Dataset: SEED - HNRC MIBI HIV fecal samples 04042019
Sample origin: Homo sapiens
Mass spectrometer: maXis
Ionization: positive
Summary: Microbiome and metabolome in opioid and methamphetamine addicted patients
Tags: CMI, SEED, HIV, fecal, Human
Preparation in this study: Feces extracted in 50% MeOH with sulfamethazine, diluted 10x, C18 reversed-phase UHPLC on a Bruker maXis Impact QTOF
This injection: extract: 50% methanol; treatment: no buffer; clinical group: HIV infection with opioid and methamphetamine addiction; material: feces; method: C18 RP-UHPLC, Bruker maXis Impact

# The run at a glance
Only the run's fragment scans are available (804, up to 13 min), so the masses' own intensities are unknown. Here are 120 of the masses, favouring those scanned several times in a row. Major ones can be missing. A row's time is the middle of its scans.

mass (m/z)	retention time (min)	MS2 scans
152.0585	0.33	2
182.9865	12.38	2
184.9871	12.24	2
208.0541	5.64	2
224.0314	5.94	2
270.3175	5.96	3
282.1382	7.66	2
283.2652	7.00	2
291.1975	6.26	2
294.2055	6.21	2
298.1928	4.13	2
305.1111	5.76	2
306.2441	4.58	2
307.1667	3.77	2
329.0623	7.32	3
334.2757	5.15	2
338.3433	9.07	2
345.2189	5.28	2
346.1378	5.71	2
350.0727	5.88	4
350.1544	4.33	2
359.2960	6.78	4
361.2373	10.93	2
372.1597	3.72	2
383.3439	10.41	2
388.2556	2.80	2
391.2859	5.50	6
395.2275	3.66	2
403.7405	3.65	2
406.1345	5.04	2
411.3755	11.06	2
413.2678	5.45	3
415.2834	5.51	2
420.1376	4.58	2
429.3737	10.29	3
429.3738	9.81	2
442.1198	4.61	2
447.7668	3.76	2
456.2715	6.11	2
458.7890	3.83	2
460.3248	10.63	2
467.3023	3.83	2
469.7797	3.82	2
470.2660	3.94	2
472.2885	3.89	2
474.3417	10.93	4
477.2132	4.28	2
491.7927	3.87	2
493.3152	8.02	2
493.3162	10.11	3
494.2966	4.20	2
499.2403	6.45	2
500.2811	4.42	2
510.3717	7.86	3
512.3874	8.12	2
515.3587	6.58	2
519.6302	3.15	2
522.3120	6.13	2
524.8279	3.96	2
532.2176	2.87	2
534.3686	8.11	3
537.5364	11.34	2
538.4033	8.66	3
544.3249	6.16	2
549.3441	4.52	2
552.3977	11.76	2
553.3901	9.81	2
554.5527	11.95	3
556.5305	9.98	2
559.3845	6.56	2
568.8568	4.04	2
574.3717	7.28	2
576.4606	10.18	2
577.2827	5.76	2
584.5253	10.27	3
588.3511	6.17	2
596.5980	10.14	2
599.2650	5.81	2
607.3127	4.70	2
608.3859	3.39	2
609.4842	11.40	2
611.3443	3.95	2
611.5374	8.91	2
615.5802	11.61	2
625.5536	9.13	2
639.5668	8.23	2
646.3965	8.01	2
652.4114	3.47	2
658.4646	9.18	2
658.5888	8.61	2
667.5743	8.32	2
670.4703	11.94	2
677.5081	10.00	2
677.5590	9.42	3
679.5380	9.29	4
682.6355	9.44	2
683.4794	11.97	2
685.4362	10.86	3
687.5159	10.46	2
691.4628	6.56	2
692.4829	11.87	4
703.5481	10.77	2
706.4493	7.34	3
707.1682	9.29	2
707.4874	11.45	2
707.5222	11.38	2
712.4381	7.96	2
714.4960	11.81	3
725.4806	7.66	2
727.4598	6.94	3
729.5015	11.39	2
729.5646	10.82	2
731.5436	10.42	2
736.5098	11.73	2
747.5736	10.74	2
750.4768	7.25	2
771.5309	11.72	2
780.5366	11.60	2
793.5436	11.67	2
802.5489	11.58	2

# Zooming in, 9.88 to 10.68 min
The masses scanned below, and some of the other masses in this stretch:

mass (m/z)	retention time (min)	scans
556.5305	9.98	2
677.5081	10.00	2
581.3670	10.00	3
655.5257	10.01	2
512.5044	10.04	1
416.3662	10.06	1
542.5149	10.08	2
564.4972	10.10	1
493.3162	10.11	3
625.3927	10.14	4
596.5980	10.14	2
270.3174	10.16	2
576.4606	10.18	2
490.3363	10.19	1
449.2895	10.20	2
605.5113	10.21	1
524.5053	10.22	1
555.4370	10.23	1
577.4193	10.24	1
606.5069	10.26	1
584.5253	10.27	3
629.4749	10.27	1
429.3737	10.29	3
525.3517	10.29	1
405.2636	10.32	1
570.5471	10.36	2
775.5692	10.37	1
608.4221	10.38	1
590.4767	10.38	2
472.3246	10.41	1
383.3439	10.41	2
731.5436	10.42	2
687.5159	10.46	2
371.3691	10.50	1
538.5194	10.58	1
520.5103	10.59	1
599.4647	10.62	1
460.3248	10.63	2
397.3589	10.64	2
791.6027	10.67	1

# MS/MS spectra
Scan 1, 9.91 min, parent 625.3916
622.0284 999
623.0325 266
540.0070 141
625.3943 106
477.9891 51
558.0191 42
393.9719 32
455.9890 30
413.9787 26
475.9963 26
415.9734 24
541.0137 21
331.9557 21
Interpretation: Composition C32H58NaO10+; not identified further. This ion alone may not settle the call. Much of the strong signal is not assigned to this ion.

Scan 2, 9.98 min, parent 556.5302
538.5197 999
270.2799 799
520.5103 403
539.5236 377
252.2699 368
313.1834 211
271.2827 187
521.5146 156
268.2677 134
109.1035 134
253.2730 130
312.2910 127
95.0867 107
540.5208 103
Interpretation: Neutral losses: H2O to 538.5197, 2 H2O to 520.5103. Composition C34H70NO4+; not identified further. Class: Sphingolipids.

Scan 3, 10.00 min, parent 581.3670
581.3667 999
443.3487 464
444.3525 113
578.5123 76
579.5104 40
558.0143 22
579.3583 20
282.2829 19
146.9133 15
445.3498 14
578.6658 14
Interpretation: Ion formula probably C30H54NaO9+. This ion alone may not settle the call.

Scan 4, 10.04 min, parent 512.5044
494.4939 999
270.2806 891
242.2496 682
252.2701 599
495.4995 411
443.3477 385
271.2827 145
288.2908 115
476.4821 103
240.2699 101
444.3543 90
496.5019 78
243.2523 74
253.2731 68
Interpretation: Likely formula C32H65NO3 ([M+H]+, ion C32H66NO3+). Class: Sphingolipids.

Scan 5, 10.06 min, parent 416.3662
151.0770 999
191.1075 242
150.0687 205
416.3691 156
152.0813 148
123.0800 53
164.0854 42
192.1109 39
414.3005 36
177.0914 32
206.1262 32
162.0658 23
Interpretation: Candidate ion formulas, none certain: C24H51NO2P+, score 0.10.

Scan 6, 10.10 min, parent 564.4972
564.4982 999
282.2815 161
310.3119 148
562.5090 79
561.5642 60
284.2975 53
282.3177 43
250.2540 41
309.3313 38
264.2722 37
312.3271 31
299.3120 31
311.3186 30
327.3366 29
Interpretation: Lipid Cer 33:0;O3 (C33H67NO4, [M+Na]+); chains and positions are not fixed. This ion alone may not settle the call.

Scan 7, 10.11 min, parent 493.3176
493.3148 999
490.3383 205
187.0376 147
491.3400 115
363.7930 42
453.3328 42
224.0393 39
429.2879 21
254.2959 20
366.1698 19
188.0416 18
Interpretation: Ion formula probably C26H46NaO7+. This ion alone may not settle the call.

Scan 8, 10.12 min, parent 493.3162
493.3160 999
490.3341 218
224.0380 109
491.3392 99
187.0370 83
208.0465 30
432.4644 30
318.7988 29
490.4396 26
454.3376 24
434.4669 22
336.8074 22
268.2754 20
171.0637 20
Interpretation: Ion formula probably C26H46NaO7+. This ion alone may not settle the call.

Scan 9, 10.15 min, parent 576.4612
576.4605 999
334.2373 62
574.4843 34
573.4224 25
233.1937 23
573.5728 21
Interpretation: Likely formula C33H63NO5 ([M+Na]+, ion C33H63NNaO5+). Class: Carboxylic acids and derivatives. This scan alone may not settle the call.
Ranked candidates for C33H63NO5 [M+Na]+: Topostin B-553, CCCCCCCCCCCCCC(CC(=O)NCC(=O)O)OC(=O)CCCCCCCCCCCC(C)C, p=26%; NAGly 15:0/16:0, CCCCCCCCCCCCCCC(=O)OC(CCCCCCCC)CCCCCCC(=O)NCC(=O)O, p=24%; CC(C)CCCCCCCCCCCC(=O)OC(CCCCCCCCCCC(C)C)CC(=O)NCC(=O)O, p=7%; CC(C)CCCCCCCCCCCC(CC(=O)NCC(=O)O)OC(=O)CCCCCCCCCCC(C)C, p=5%; not listed, p=38%

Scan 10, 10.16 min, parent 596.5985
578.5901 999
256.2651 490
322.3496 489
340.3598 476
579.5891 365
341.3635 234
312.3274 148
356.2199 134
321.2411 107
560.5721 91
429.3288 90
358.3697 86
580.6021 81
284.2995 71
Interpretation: Neutral losses: H2O to 578.5901. Tentatively the lipid Cer 38:0;O2 (C38H77NO3, [M+H]+).

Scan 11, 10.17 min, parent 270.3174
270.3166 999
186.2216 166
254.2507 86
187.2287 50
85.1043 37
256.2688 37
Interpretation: Composition C18H40N+; not identified further. This scan alone may not settle the call.

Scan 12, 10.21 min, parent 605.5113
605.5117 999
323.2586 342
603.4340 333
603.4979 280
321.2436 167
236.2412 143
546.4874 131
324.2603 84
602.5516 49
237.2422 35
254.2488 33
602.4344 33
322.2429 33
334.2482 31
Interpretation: Ion formula probably C36H70NaO5+. This ion alone may not settle the call.

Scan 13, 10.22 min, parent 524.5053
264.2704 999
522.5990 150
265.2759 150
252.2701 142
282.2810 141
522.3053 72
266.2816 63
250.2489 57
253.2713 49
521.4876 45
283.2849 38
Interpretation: ceramide; Cer 18:1;O2/15:0; C33H65NO3; [M+H]+.

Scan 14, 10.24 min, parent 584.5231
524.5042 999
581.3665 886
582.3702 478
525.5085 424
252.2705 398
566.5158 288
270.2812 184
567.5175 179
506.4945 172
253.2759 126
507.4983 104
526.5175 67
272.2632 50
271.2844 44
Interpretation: Neutral losses: H2O to 566.5158, C2H4O2 to 524.5042. Likely formula C35H69NO5 ([M+H]+, ion C35H70NO5+).

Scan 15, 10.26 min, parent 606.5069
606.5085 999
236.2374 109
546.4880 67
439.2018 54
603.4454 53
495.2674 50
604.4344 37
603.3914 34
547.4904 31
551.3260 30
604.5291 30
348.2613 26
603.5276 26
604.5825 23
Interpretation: Elutes with scan 14, and the two masses fit one molecule, C35H69NO5, as [M+H]+ there and [M+Na]+ here. That would make the ion C35H69NNaO5+.

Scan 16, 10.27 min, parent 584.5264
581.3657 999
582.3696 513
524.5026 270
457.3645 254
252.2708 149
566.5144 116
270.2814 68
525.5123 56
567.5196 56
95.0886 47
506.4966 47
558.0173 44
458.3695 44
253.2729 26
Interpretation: Ion formula probably C35H70NO5+. Much of the strong signal is not assigned to this ion.

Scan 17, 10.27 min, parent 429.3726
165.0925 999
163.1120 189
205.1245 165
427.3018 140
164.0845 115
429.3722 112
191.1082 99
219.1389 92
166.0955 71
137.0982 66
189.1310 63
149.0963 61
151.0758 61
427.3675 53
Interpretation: Likely formula C29H48O2 ([M+H]+, ion C29H49O2+). Class: Prenol lipids.

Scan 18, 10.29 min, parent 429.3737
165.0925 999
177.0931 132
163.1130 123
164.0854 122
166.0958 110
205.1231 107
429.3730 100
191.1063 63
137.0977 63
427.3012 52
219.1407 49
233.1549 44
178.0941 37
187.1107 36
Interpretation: Likely formula C29H48O2 ([M+H]+, ion C29H49O2+). Class: Prenol lipids.

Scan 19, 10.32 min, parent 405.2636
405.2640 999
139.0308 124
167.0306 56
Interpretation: Ion formula probably C22H38NaO5+. This ion alone may not settle the call.

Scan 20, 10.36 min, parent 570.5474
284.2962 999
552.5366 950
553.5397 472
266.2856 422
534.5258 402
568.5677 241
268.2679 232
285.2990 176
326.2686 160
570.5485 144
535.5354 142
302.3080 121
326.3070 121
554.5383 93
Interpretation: Neutral losses: H2O to 552.5366, 2 H2O to 534.5258. Tentatively the lipid Cer 35:0;O3 (C35H71NO4, [M+H]+).

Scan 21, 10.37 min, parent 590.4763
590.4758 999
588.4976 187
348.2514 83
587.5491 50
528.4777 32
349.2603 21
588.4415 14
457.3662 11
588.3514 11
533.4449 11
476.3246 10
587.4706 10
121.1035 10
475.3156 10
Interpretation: Ion formula probably C34H65NNaO5+. This scan alone may not settle the call.

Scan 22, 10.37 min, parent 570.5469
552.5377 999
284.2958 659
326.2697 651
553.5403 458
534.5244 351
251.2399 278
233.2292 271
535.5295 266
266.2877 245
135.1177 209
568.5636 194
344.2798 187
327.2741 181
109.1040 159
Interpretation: Neutral losses: H2O to 552.5377. Likely formula C35H71NO4 ([M+H]+, ion C35H72NO4+). Class: Sphingolipids.

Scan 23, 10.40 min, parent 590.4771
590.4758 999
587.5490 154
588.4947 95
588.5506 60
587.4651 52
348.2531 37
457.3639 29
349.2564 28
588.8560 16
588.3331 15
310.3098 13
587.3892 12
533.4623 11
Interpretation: Ion formula probably C34H65NNaO5+. This scan alone may not settle the call.

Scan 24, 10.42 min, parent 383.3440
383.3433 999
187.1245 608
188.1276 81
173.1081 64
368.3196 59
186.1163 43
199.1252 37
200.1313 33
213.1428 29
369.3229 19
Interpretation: Ion formula probably C26H43N2+.

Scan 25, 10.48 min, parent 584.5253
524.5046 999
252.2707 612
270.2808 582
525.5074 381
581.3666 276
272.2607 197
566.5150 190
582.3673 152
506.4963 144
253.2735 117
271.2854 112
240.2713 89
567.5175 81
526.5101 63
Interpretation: Composition C35H70NO5+; not identified further.

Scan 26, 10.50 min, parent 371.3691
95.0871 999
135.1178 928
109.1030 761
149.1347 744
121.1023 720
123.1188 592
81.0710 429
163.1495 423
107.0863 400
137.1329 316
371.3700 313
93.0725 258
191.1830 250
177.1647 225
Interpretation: Composition C27H47+; not identified further. Class: Steroids and steroid derivatives.

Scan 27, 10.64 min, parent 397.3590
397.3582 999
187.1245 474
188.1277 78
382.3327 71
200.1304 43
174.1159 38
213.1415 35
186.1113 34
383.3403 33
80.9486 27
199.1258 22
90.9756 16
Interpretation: Candidate ion formulas, none certain: C27H45N2+, score 0.45.

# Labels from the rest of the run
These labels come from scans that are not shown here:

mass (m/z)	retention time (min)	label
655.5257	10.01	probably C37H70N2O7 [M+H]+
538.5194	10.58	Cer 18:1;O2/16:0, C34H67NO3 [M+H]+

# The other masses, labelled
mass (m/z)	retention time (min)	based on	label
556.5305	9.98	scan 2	C34H70NO4+
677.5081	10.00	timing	probably [M+Na]+ of the molecule that gives 655.5257 (C37H70N2O7)
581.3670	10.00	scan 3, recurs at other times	tentatively C30H54NaO9+ (perhaps background, or a peak's tail)
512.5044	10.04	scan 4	probably C32H65NO3 [M+H]+
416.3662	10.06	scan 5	unlabelled
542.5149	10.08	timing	probably [M+H]+ of the molecule that gives 564.4972 (likely Cer 33:0;O3)
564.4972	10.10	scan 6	likely Cer 33:0;O3, C33H67NO4 [M+Na]+
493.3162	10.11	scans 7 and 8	tentatively C26H46NaO7+
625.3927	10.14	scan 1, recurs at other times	probably C32H58NaO10+ (the spectrum may be mixed) (perhaps background, or a peak's tail)
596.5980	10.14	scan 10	tentatively Cer 38:0;O2, C38H77NO3 [M+H]+
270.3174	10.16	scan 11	probably C18H40N+
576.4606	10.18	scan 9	probably C33H63NO5 [M+Na]+
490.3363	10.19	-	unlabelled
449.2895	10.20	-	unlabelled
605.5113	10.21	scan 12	tentatively C36H70NaO5+
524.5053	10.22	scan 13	Cer 18:1;O2/15:0, C33H65NO3 [M+H]+
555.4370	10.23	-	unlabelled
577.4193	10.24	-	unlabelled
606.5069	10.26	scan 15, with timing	probably [M+Na]+ of the molecule that gives 584.5253 (C35H69NO5)
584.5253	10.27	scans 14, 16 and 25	probably C35H69NO5 [M+H]+
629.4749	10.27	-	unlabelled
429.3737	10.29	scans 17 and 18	probably C29H48O2 [M+H]+
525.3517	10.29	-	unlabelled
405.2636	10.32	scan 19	tentatively C22H38NaO5+
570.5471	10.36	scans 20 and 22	tentatively Cer 35:0;O3, C35H71NO4 [M+H]+
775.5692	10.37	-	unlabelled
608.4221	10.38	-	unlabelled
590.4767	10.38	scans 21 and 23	tentatively C34H65NNaO5+
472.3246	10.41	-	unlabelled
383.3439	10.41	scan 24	tentatively C26H43N2+
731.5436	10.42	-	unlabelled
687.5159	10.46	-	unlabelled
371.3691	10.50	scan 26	C27H47+
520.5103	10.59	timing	probably [M+H-H2O]+ of the molecule that gives 538.5194 (Cer 18:1;O2/16:0)
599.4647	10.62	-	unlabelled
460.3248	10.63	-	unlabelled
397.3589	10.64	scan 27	unlabelled
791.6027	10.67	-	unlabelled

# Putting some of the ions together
- At 10.01 min, 2 masses probably come from one molecule, C37H70N2O7: 655.5257 [M+H]+ and 677.5081 [M+Na]+.
- At 10.10 min, 2 masses probably come from one molecule, likely Cer 33:0;O3 (C33H67NO4): 564.4972 [M+Na]+ and 542.5149 [M+H]+.
- At 10.27 min, 2 masses probably come from one molecule, C35H69NO5: 584.5253 [M+H]+ and 606.5069 [M+Na]+.
- At 10.58 min, 2 masses probably come from one molecule, Cer 18:1;O2/16:0 (C34H67NO3): 538.5194 [M+H]+ and 520.5103 [M+H-H2O]+.